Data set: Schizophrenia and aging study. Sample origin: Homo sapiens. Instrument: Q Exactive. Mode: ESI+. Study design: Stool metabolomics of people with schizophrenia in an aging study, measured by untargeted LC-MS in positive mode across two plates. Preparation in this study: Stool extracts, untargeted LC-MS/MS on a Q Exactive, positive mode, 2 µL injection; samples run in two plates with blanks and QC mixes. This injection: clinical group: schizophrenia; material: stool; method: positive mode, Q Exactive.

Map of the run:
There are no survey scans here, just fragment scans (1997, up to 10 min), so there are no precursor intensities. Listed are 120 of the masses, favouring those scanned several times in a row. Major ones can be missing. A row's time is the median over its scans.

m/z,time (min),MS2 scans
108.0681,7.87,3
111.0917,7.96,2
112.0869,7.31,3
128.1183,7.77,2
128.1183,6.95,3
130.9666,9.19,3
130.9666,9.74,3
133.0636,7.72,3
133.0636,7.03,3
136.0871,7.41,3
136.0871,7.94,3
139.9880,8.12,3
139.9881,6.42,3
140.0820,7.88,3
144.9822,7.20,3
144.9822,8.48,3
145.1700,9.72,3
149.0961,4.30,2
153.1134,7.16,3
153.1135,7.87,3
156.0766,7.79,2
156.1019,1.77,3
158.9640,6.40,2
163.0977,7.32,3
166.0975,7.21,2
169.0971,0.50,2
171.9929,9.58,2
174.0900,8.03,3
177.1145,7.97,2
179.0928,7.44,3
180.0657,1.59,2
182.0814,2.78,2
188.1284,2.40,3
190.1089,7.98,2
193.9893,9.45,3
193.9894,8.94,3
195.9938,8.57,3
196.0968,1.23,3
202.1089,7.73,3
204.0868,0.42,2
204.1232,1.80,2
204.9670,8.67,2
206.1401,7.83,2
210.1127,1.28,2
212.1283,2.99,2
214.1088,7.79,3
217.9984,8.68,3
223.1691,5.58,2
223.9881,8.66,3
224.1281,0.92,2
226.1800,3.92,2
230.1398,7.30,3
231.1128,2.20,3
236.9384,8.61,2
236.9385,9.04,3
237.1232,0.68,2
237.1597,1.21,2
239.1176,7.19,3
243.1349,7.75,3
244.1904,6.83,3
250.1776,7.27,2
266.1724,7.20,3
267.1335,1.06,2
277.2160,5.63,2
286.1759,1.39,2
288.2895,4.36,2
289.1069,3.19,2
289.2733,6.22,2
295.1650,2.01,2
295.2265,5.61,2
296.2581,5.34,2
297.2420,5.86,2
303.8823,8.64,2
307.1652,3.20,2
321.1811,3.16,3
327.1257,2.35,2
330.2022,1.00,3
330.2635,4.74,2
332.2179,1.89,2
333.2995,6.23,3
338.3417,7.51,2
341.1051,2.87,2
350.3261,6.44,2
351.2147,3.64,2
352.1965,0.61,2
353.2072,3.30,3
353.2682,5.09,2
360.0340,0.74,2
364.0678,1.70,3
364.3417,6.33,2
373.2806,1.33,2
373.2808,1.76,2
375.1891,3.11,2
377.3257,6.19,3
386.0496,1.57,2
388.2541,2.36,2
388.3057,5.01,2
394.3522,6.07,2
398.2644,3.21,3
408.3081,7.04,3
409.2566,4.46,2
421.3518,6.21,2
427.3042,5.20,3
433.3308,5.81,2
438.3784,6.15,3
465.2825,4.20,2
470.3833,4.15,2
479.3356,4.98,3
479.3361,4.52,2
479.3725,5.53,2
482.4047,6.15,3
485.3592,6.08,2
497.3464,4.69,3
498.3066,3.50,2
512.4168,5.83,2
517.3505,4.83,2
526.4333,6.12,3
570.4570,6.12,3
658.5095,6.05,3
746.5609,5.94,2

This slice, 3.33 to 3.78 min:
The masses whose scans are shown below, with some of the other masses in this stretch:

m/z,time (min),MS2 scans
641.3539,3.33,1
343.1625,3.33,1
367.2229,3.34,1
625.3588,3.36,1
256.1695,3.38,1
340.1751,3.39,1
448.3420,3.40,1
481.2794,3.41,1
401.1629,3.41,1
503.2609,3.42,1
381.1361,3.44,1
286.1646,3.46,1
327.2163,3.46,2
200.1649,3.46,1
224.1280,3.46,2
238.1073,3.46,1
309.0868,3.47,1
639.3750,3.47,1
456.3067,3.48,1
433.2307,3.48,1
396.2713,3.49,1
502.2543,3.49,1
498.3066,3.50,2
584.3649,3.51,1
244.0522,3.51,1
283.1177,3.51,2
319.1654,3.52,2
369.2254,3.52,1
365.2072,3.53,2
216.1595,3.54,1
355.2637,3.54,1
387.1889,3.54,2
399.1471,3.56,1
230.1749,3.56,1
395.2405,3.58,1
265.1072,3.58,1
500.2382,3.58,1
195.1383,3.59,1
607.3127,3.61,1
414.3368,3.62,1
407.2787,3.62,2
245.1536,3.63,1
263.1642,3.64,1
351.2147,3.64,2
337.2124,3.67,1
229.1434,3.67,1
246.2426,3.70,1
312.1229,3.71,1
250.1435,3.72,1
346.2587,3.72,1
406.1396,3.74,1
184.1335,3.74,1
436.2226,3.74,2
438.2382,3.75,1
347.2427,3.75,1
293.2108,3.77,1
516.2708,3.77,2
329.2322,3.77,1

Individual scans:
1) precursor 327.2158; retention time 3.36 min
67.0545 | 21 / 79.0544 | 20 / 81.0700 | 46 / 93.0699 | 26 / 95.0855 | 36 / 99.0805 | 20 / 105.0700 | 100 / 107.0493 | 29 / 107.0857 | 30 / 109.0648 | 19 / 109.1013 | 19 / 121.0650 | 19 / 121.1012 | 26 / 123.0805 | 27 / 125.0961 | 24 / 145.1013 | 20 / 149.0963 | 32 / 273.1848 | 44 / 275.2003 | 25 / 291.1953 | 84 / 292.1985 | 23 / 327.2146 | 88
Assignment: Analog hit: FA 18:2;O3 | [M+H-2H2O]+ | delta +34.0055 | +H2O2. Ion formula C18H31O5+. The formula is firmer than the structure.
Peak formulas, by exact mass:
67.0545 = C5H7+
79.0544 = C6H7+
81.0700 = C6H9+
93.0699 = C7H9+
95.0855 = C7H11+
105.0700 = C8H9+
107.0493 = C7H7O+
107.0857 = C8H11+
109.0648 = C7H9O+
109.1013 = C8H13+
121.0650 = C8H9O+
121.1012 = C9H13+
123.0805 = C8H11O+
125.0961 = C8H13O+
145.1013 = C11H13+
149.0963 = C10H13O+
273.1848 = C18H25O2+ loss of 3 H2O
291.1953 = C18H27O3+ loss of 2 H2O
327.2146 = precursor

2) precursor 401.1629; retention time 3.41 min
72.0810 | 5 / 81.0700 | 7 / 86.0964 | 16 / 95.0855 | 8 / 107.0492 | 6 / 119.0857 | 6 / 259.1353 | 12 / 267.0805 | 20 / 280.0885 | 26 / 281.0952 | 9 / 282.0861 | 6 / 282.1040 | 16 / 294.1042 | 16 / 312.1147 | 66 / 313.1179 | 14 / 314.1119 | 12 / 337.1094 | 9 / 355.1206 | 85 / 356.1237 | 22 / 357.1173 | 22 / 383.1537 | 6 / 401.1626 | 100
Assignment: Ion C22H26ClN2O3+, likely [M+H]+ of C22H25ClN2O3; structure open.
Structure candidates for C22H25ClN2O3 [M+H]+, most likely first:
0.29 CCOC(=O)N1CCC(C2(O)c3ccc(Cl)cc3CCc3cccnc32)CC1
0.09 CCOC(=O)N1CCC(C2c3ccc(Cl)cc3C(O)Cc3cccnc32)CC1
0.08 CCOC(=O)N1CCC(O)(C2c3ccc(Cl)cc3CCc3cccnc32)CC1
0.54 something else
Peak formulas, by exact mass:
72.0810 = C4H10N+
81.0700 = C6H9+
86.0964 = C5H12N+
95.0855 = C7H11+
107.0492 = C7H7O+
119.0857 = C9H11+
259.1353 = C19H17N+•
267.0805 = C17H14ClN+•
280.0885 = C18H15ClN+
282.1040 = C18H17ClN+
294.1042 = C19H17ClN+
312.1147 = C19H19ClNO+ loss of C3H7NO2
337.1094 = C20H18ClN2O+
355.1206 = C20H20ClN2O2+ loss of C2H6O
401.1626 = precursor

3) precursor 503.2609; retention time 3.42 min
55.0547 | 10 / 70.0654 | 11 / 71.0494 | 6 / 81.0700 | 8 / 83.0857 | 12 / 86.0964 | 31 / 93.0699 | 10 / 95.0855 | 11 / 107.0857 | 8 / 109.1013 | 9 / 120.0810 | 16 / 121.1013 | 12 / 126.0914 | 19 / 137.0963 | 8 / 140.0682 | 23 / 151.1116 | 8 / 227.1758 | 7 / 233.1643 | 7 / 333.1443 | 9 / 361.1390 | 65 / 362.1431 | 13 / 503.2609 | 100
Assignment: By mass alone: 151.1116 C10H15O+, 137.0963 C9H13O+, 126.0914 C7H12NO+, 121.1013 C9H13+, 120.0810 C8H10N+, 109.1013 C8H13+, 107.0857 C8H11+, 95.0855 C7H11+, 93.0699 C7H9+, 86.0964 C5H12N+, 83.0857 C6H11+, 81.0700 C6H9+, 71.0494 C4H7O+, 70.0654 C4H8N+, 55.0547 C4H7+.

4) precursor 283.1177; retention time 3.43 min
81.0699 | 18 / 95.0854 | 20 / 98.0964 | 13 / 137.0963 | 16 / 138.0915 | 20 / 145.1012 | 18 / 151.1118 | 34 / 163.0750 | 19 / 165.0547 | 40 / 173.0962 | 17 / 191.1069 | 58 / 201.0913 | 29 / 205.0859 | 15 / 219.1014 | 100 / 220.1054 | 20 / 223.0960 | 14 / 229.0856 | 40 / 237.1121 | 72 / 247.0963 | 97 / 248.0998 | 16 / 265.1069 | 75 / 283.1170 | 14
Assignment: Ion C14H19O6+, likely [M+H]+ of C14H18O6; structure open.
Peak formulas, by exact mass:
81.0699 = C6H9+
95.0854 = C7H11+
137.0963 = C9H13O+
145.1012 = C11H13+
151.1118 = C10H15O+
163.0750 = C10H11O2+
165.0547 = C9H9O3+
173.0962 = C12H13O+
191.1069 = C12H15O2+ loss of C2H4O4
201.0913 = C13H13O2+
205.0859 = C12H13O3+ loss of C2H6O3
219.1014 = C13H15O3+ loss of CH2O2 + H2O
223.0960 = C12H15O4+ loss of C2H4O2
229.0856 = C14H13O3+ loss of 3 H2O
237.1121 = C13H17O4+ loss of CH2O2
247.0963 = C14H15O4+ loss of 2 H2O
265.1069 = C14H17O5+ loss of H2O
283.1170 = precursor

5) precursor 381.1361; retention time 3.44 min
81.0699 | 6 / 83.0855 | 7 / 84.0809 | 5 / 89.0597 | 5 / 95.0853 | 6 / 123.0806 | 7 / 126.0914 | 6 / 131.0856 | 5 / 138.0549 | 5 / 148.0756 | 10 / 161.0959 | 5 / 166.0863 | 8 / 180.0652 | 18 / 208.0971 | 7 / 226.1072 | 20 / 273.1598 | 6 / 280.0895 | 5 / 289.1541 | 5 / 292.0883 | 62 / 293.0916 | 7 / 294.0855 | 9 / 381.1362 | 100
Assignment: By mass alone: 138.0549 C7H8NO2+, 131.0856 C10H11+, 126.0914 C7H12NO+, 123.0806 C8H11O+, 95.0853 C7H11+, 89.0597 C4H9O2+, 84.0809 C5H10N+, 83.0855 C6H11+, 81.0699 C6H9+.

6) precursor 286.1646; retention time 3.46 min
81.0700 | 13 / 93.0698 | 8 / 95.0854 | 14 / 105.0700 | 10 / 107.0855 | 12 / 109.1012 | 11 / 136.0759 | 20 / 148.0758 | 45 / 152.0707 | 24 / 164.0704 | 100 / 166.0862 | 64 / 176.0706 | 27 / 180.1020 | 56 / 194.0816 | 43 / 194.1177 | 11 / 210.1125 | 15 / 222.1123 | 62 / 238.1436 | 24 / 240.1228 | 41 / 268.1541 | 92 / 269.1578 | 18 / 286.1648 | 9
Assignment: Ion C14H24NO5+, likely [M+H]+ of C14H23NO5; structure open.
Peak formulas, by exact mass:
81.0700 = C6H9+
93.0698 = C7H9+
95.0854 = C7H11+
105.0700 = C8H9+
107.0855 = C8H11+
109.1012 = C8H13+
136.0759 = C8H10NO+
148.0758 = C9H10NO+
152.0707 = C8H10NO2+
166.0862 = C9H12NO2+
180.1020 = C10H14NO2+
194.1177 = C11H16NO2+ loss of C3H8O3
210.1125 = C11H16NO3+ loss of C3H8O2
222.1123 = C12H16NO3+
238.1436 = C13H20NO3+ loss of CH4O2
240.1228 = C12H18NO4+ loss of C2H6O
268.1541 = C14H22NO4+ loss of H2O
286.1648 = precursor

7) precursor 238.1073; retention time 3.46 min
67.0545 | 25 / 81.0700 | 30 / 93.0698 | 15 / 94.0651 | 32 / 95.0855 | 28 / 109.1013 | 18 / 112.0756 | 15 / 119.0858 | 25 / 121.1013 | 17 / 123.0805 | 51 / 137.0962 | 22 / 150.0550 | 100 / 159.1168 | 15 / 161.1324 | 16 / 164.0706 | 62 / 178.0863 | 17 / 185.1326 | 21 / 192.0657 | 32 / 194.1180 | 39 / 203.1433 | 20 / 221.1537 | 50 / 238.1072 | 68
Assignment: Ion C12H16NO4+, likely [M+H]+ of C12H15NO4; structure open.
Peak formulas, by exact mass:
67.0545 = C5H7+
81.0700 = C6H9+
93.0698 = C7H9+
94.0651 = C6H8N+
95.0855 = C7H11+
109.1013 = C8H13+
112.0756 = C6H10NO+
119.0858 = C9H11+
121.1013 = C9H13+
123.0805 = C8H11O+
137.0962 = C9H13O+
150.0550 = C8H8NO2+ loss of C4H8O2
164.0706 = C9H10NO2+ loss of C3H6O2
178.0863 = C10H12NO2+ loss of C2H4O2
192.0657 = C10H10NO3+ loss of C2H6O
194.1180 = C11H16NO2+ loss of CO2
238.1072 = precursor

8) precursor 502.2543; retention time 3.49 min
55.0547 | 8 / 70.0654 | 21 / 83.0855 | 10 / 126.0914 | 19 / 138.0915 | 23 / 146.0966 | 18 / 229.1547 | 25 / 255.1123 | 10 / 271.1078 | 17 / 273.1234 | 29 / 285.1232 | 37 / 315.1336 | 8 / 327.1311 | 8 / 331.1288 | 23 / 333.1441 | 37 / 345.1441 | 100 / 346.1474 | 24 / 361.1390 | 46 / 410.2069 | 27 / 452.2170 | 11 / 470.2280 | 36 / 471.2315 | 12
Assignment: Ion C26H36N3O7+, likely [M+H]+ of C26H35N3O7; structure open.
Peak formulas, by exact mass:
55.0547 = C4H7+
70.0654 = C4H8N+
83.0855 = C6H11+
126.0914 = C7H12NO+
138.0915 = C8H12NO+
146.0966 = C10H12N+
229.1547 = C11H21N2O3+
255.1123 = C15H15N2O2+
271.1078 = C15H15N2O3+
273.1234 = C15H17N2O3+
285.1232 = C16H17N2O3+
315.1336 = C17H19N2O4+
331.1288 = C17H19N2O5+
333.1441 = C17H21N2O5+
345.1441 = C18H21N2O5+
361.1390 = C18H21N2O6+
410.2069 = C23H28N3O4+ loss of C3H8O3
452.2170 = C25H30N3O5+
470.2280 = C25H32N3O6+ loss of CH4O

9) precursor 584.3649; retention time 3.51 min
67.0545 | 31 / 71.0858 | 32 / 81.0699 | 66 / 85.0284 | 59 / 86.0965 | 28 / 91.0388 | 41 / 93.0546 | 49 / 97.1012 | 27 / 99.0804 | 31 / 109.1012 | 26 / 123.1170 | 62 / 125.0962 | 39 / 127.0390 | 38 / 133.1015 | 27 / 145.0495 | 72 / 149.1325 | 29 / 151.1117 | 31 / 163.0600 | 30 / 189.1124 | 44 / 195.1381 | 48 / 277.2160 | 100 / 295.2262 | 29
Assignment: Ion formula probably C27H54NO12+.
Peak formulas, by exact mass:
67.0545 = C5H7+
71.0858 = C5H11+
81.0699 = C6H9+
85.0284 = C4H5O2+
91.0388 = C3H7O3+
93.0546 = C3H9O3+
97.1012 = C7H13+
99.0804 = C6H11O+
109.1012 = C8H13+
123.1170 = C9H15+
125.0962 = C8H13O+
127.0390 = C6H7O3+
133.1015 = C10H13+
145.0495 = C6H9O4+
149.1325 = C11H17+
151.1117 = C10H15O+
163.0600 = C6H11O5+
189.1124 = C9H17O4+
195.1381 = C12H19O2+
277.2160 = C18H29O2+
295.2262 = C18H31O3+

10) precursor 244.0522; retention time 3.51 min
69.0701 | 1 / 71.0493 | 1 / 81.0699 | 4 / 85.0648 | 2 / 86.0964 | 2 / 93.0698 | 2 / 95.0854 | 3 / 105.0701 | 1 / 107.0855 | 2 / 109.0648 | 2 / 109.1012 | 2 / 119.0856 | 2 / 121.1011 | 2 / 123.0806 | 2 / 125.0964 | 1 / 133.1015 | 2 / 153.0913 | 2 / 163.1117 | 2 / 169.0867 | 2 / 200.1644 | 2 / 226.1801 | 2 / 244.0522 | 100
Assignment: By mass alone: 105.0701 C8H9+.

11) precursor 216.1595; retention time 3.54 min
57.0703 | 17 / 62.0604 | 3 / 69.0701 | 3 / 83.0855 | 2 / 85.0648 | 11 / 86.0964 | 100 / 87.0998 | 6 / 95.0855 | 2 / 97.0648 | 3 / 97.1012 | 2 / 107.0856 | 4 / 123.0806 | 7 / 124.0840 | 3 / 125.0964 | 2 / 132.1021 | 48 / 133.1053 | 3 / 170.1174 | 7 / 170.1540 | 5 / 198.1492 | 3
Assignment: Ion C11H22NO3+, likely [M+H]+ of C11H21NO3; structure open. Class: Carboxylic acids and derivatives.
Peak formulas, by exact mass:
57.0703 = C4H9+
85.0648 = C5H9O+
86.0964 = C5H12N+
123.0806 = C8H11O+
132.1021 = C6H14NO2+ loss of C5H8O
170.1174 = C9H16NO2+ loss of C2H6O
170.1540 = C10H20NO+ loss of CH2O2

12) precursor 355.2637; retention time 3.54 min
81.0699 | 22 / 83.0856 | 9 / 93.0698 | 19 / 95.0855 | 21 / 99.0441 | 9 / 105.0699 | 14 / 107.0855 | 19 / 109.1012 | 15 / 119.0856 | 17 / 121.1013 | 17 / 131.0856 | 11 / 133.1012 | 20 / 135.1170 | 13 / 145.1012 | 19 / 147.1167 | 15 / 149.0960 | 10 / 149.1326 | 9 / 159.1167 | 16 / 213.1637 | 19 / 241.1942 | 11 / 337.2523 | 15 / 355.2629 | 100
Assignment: Ion formula C24H35O2+; adduct and structure open.
Peak formulas, by exact mass:
81.0699 = C6H9+
83.0856 = C6H11+
93.0698 = C7H9+
95.0855 = C7H11+
99.0441 = C5H7O2+
105.0699 = C8H9+
107.0855 = C8H11+
109.1012 = C8H13+
119.0856 = C9H11+
121.1013 = C9H13+
131.0856 = C10H11+
133.1012 = C10H13+
135.1170 = C10H15+
145.1012 = C11H13+
147.1167 = C11H15+
149.0960 = C10H13O+
149.1326 = C11H17+
159.1167 = C12H15+
213.1637 = C16H21+
241.1942 = C18H25+
337.2523 = C24H33O+ loss of H2O
355.2629 = precursor

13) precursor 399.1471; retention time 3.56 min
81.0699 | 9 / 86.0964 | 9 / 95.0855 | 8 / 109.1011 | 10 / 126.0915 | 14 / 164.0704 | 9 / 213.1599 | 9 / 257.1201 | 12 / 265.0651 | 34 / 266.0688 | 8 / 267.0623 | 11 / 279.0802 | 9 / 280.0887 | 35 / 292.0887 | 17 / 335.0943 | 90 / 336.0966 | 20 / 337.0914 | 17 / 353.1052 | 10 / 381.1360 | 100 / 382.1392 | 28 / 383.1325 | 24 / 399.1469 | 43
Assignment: Tentatively CCOC(=O)N1CCC(=C2c3ccc(Cl)cc3C(O)Cc3cccnc32)CC1 or a related isomer (C22H23ClN2O3, [M+H]+).
Structure candidates for C22H23ClN2O3 [M+H]+, most likely first:
0.20 CCOC(=O)N1CCC(=C2c3ccc(Cl)cc3C(O)Cc3cccnc32)CC1
0.08 CCOC(=O)N1CCC(=C2c3ccc(Cl)cc3CC(O)c3cccnc32)CC1
0.72 something else
Peak formulas, by exact mass:
81.0699 = C6H9+
86.0964 = C5H12N+
95.0855 = C7H11+
109.1011 = C8H13+
126.0915 = C7H12NO+
164.0704 = C9H10NO2+
257.1201 = C19H15N+•
265.0651 = C17H12ClN+•
280.0887 = C18H15ClN+
292.0887 = C19H15ClN+
335.0943 = C20H16ClN2O+
353.1052 = C20H18ClN2O2+ loss of C2H6O
381.1360 = C22H22ClN2O2+ loss of H2O
399.1469 = precursor

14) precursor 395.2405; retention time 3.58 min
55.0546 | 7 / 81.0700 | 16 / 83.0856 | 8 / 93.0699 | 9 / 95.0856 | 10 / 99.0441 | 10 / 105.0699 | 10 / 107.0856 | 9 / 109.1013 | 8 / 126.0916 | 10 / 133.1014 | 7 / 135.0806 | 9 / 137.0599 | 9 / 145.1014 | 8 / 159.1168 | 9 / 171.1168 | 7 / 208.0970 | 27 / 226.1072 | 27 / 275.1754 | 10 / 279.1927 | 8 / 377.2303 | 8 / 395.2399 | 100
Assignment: Ion formula probably C20H36NaO6+. Another ion of the same compound would help confirm this.
Peak formulas, by exact mass:
55.0546 = C4H7+
81.0700 = C6H9+
83.0856 = C6H11+
93.0699 = C7H9+
95.0856 = C7H11+
99.0441 = C5H7O2+
105.0699 = C8H9+
107.0856 = C8H11+
109.1013 = C8H13+
133.1014 = C10H13+
135.0806 = C9H11O+
137.0599 = C8H9O2+
145.1014 = C11H13+
159.1168 = C12H15+
171.1168 = C13H15+
279.1927 = C15H28NaO3+
377.2303 = C20H34NaO5+ loss of H2O
395.2399 = precursor

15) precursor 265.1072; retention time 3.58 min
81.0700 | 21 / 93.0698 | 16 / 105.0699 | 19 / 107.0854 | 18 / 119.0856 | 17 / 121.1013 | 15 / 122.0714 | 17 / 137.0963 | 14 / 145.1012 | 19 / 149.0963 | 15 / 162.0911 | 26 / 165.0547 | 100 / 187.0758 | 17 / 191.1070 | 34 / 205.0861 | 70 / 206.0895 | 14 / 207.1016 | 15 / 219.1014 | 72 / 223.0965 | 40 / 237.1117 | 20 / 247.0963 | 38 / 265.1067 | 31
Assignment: Appears at about the same time as scan 4, and the two masses fit one molecule, C14H18O6, as [M+H]+ there and [M+H-H2O]+ here. That would make the ion C14H17O5+.
Peak formulas, by exact mass:
81.0700 = C6H9+
93.0698 = C7H9+
105.0699 = C8H9+
107.0854 = C8H11+
119.0856 = C9H11+
121.1013 = C9H13+
137.0963 = C9H13O+
145.1012 = C11H13+
149.0963 = C10H13O+
165.0547 = C9H9O3+
187.0758 = C12H11O2+ loss of C2H6O3
191.1070 = C12H15O2+ loss of C2H2O3
205.0861 = C12H13O3+ loss of C2H4O2
207.1016 = C12H15O3+ loss of C2H2O2
219.1014 = C13H15O3+ loss of CH2O2
223.0965 = C12H15O4+ loss of C2H2O
237.1117 = C13H17O4+ loss of CO
247.0963 = C14H15O4+ loss of H2O
265.1067 = precursor

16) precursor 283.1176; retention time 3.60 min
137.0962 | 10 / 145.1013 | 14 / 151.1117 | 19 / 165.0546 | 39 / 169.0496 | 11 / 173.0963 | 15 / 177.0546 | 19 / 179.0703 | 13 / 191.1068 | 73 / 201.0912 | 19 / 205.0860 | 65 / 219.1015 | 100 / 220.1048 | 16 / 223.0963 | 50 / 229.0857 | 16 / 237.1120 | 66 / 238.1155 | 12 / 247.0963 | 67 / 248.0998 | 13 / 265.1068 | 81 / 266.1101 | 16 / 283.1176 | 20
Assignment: Ion C14H19O6+, likely [M+H]+ of C14H18O6; structure open.
Peak formulas, by exact mass:
137.0962 = C9H13O+
145.1013 = C11H13+
151.1117 = C10H15O+
165.0546 = C9H9O3+
169.0496 = C8H9O4+
173.0963 = C12H13O+
177.0546 = C10H9O3+
179.0703 = C10H11O3+
191.1068 = C12H15O2+ loss of C2H4O4
201.0912 = C13H13O2+
205.0860 = C12H13O3+ loss of C2H6O3
219.1015 = C13H15O3+ loss of CH2O2 + H2O
223.0963 = C12H15O4+ loss of C2H4O2
229.0857 = C14H13O3+ loss of 3 H2O
237.1120 = C13H17O4+ loss of CH2O2
247.0963 = C14H15O4+ loss of 2 H2O
265.1068 = C14H17O5+ loss of H2O
283.1176 = precursor

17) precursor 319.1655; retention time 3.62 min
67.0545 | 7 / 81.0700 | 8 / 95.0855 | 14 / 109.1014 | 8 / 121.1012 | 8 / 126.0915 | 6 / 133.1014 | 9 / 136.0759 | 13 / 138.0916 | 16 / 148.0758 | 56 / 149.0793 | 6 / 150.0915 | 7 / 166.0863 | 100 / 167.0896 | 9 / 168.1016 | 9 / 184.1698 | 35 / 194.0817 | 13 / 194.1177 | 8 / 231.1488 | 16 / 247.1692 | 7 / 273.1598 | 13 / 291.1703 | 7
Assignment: Ion formula C17H23N2O4+; adduct and structure open.
Peak formulas, by exact mass:
67.0545 = C5H7+
81.0700 = C6H9+
95.0855 = C7H11+
109.1014 = C8H13+
121.1012 = C9H13+
126.0915 = C7H12NO+
133.1014 = C10H13+
136.0759 = C8H10NO+
138.0916 = C8H12NO+
148.0758 = C9H10NO+
150.0915 = C9H12NO+
166.0863 = C9H12NO2+
168.1016 = C9H14NO2+
194.0817 = C10H12NO3+
194.1177 = C11H16NO2+
231.1488 = C14H19N2O+ loss of C3H4O3
247.1692 = C16H23O2+ loss of CN2O2
273.1598 = C16H21N2O2+ loss of CH2O2
291.1703 = C16H23N2O3+ loss of CO

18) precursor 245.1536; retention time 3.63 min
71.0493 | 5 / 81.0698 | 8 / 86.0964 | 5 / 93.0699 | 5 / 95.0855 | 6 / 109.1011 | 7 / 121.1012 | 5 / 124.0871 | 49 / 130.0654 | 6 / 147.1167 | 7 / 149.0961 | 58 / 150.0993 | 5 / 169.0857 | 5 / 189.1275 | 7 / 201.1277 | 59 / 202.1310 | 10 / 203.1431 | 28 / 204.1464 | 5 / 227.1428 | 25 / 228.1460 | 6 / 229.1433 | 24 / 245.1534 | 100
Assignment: Ion formula C16H21O2+; adduct and structure open.
Peak formulas, by exact mass:
71.0493 = C4H7O+
81.0698 = C6H9+
93.0699 = C7H9+
95.0855 = C7H11+
109.1011 = C8H13+
121.1012 = C9H13+
147.1167 = C11H15+ loss of C5H6O2
149.0961 = C10H13O+ loss of C6H8O
189.1275 = C13H17O+ loss of C3H4O
201.1277 = C14H17O+ loss of C2H4O
203.1431 = C14H19O+ loss of C2H2O
227.1428 = C16H19O+ loss of H2O
245.1534 = precursor

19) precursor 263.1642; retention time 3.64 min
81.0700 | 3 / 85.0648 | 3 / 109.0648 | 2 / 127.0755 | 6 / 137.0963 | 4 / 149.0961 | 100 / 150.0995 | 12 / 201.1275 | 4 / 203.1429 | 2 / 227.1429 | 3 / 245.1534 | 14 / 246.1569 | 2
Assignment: Ion C16H23O3+, likely [M+H]+ of C16H22O3; structure open.
Structure candidates for C16H22O3 [M+H]+, most likely first:
0.16 Cc1cc(C)c2c(c1C)OC(C)(CCC(=O)O)CC2 (in silico)
0.06 CC(=CCc1c(O)cc(C)c(C)c1C)CCC(=O)O
0.78 something else
Peak formulas, by exact mass:
127.0755 = C7H11O2+
137.0963 = C9H13O+
149.0961 = C10H13O+
245.1534 = C16H21O2+ loss of H2O

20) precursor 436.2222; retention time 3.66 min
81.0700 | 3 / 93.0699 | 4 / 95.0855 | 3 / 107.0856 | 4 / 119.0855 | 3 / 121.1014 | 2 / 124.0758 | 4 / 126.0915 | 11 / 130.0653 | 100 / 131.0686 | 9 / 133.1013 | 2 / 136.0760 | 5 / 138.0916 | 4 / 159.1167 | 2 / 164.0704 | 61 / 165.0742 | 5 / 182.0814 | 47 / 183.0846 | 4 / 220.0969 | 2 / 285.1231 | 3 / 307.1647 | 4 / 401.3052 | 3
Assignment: Ion formula probably C25H30N3O4+.
Peak formulas, by exact mass:
107.0856 = C8H11+
124.0758 = C7H10NO+
126.0915 = C7H12NO+
130.0653 = C9H8N+
136.0760 = C8H10NO+
164.0704 = C9H10NO2+
182.0814 = C9H12NO3+
307.1647 = C16H23N2O4+

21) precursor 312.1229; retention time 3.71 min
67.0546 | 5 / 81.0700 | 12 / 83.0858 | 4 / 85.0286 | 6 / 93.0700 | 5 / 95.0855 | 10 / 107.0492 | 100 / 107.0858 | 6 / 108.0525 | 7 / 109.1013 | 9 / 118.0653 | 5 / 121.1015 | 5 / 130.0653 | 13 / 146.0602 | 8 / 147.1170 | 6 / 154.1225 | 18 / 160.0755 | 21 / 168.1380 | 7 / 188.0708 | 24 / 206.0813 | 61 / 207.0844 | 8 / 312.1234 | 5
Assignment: Ion formula C18H18NO4+; adduct and structure open.
Peak formulas, by exact mass:
67.0546 = C5H7+
81.0700 = C6H9+
83.0858 = C6H11+
85.0286 = C4H5O2+
93.0700 = C7H9+
95.0855 = C7H11+
107.0492 = C7H7O+
107.0858 = C8H11+
109.1013 = C8H13+
118.0653 = C8H8N+
121.1015 = C9H13+
130.0653 = C9H8N+
146.0602 = C9H8NO+
160.0755 = C10H10NO+
188.0708 = C11H10NO2+
206.0813 = C11H12NO3+
312.1234 = precursor

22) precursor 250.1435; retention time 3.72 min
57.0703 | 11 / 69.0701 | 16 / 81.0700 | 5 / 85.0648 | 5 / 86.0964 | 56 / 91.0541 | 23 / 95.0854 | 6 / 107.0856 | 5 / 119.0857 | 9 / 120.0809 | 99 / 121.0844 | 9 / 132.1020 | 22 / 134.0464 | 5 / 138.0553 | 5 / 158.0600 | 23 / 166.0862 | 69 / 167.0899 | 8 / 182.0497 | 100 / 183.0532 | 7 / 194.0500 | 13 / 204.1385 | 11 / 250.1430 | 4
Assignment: Ion formula C14H20NO3+; adduct and structure open.
Peak formulas, by exact mass:
57.0703 = C4H9+
69.0701 = C5H9+
81.0700 = C6H9+
85.0648 = C5H9O+
86.0964 = C5H12N+
91.0541 = C7H7+
95.0854 = C7H11+
107.0856 = C8H11+
119.0857 = C9H11+
120.0809 = C8H10N+
132.1020 = C6H14NO2+
138.0553 = C7H8NO2+
166.0862 = C9H12NO2+ loss of C5H8O
204.1385 = C13H18NO+ loss of CH2O2
250.1430 = precursor

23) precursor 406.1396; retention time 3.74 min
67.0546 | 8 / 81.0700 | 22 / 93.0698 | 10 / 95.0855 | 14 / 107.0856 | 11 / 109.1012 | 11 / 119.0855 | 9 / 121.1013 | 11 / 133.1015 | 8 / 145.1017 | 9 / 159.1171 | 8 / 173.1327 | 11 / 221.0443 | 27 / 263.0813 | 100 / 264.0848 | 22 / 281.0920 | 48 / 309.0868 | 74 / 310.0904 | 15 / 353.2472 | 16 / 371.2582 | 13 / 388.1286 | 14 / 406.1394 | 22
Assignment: Ion C22H20N3O5+, likely [M+H]+ of C22H19N3O5; structure open.
Structure candidates for C22H19N3O5 [M+H]+, most likely first:
0.16 O=C(O)C1CCCN1C(=O)c1cc2c([nH]c3ccccc32)c(-c2ccc(CO)o2)n1 (in silico)
0.04 O=C(O)C1CCCN1C(=O)c1cccc(Nc2c(Nc3ccccc3)c(=O)c2=O)c1
0.80 something else
Peak formulas, by exact mass:
67.0546 = C5H7+
81.0700 = C6H9+
93.0698 = C7H9+
95.0855 = C7H11+
107.0856 = C8H11+
109.1012 = C8H13+
119.0855 = C9H11+
121.1013 = C9H13+
133.1015 = C10H13+
145.1017 = C11H13+
159.1171 = C12H15+
221.0443 = C11H9O5+
263.0813 = C16H11N2O2+
281.0920 = C16H13N2O3+
309.0868 = C17H13N2O4+ loss of C5H7NO
388.1286 = C22H18N3O4+ loss of H2O
406.1394 = precursor

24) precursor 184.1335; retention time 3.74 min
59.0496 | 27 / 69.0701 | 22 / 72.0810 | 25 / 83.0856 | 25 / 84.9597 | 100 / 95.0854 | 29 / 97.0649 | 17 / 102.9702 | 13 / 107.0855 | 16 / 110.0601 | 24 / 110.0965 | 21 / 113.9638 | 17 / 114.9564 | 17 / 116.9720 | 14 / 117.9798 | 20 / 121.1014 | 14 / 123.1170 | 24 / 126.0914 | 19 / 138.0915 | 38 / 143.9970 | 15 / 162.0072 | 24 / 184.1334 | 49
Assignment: Ion formula probably C10H18NO2+. This spectrum alone may not be enough to confirm it.
Peak formulas, by exact mass:
59.0496 = C3H7O+
69.0701 = C5H9+
83.0856 = C6H11+
95.0854 = C7H11+ loss of C3H7NO2
97.0649 = C6H9O+ loss of C4H9NO
107.0855 = C8H11+ loss of C2H7NO2
121.1014 = C9H13+ loss of CH5NO2
123.1170 = C9H15+ loss of CH3NO2
184.1334 = precursor

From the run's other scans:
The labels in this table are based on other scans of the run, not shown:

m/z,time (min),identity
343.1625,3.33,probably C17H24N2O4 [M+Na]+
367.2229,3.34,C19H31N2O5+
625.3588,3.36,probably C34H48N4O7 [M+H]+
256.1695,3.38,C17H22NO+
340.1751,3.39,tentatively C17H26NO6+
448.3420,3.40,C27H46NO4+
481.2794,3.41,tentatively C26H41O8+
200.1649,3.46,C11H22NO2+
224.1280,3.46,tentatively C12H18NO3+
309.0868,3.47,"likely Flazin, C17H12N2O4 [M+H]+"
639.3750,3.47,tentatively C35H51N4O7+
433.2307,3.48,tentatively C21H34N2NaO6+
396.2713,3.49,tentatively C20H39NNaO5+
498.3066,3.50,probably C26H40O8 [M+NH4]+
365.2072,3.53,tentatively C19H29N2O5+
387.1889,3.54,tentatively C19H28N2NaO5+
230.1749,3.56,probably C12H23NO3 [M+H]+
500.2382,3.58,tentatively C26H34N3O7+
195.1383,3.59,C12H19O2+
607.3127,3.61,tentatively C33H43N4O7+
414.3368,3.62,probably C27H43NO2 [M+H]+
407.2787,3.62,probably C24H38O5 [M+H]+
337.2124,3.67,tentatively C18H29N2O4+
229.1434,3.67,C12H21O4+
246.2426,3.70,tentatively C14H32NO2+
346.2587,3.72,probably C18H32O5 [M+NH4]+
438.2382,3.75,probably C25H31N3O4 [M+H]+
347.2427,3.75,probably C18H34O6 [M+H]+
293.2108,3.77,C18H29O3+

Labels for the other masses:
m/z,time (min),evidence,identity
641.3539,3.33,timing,probably [2M+H]+ of the molecule that gives 343.1625 (C17H24N2O4)
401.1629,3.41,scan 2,probably C22H25ClN2O3 [M+H]+
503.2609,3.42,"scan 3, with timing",probably [M+Na]+ of the molecule that gives 498.3066 (C26H40O8)
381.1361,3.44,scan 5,unlabelled
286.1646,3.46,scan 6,probably C14H23NO5 [M+H]+
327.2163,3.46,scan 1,C18H31O5+
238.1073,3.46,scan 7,probably C12H15NO4 [M+H]+
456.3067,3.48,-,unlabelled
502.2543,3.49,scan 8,probably C26H35N3O7 [M+H]+
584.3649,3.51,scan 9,tentatively C27H54NO12+
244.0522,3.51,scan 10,unlabelled
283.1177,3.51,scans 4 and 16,probably C14H18O6 [M+H]+
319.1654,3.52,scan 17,C17H23N2O4+
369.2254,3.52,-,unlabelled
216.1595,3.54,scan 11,probably C11H21NO3 [M+H]+
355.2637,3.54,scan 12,C24H35O2+
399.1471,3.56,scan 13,"tentatively CCOC(=O)N1CCC(=C2c3ccc(Cl)cc3C(O)Cc3cccnc32)CC1 or an isomer, C22H23ClN2O3 [M+H]+"
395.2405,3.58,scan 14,tentatively C20H36NaO6+
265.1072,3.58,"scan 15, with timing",probably [M+H-H2O]+ of the molecule that gives 283.1177 (C14H18O6)
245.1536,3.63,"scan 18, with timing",probably [M+H-H2O]+ of the molecule that gives 263.1642 (C16H22O3)
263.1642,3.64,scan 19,probably C16H22O3 [M+H]+
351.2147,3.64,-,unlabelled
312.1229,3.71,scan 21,C18H18NO4+
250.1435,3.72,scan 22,C14H20NO3+
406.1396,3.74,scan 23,probably C22H19N3O5 [M+H]+
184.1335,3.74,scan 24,tentatively C10H18NO2+
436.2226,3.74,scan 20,tentatively C25H30N3O4+
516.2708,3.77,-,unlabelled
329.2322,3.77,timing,probably [M+H-H2O]+ of the molecule that gives 347.2427 (C18H34O6)

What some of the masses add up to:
- At 3.33 min, 2 masses probably come from one molecule, C17H24N2O4: 343.1625 [M+Na]+ and 641.3539 [2M+H]+.
- At 3.50 min, 2 masses probably come from one molecule, C26H40O8: 498.3066 [M+NH4]+ and 503.2609 [M+Na]+.
- At 3.51 min, 2 masses probably come from one molecule, C14H18O6: 283.1177 [M+H]+ and 265.1072 [M+H-H2O]+.
- At 3.64 min, 2 masses probably come from one molecule, C16H22O3: 263.1642 [M+H]+ and 245.1536 [M+H-H2O]+.
- At 3.75 min, 2 masses probably come from one molecule, C18H34O6: 347.2427 [M+H]+ and 329.2322 [M+H-H2O]+.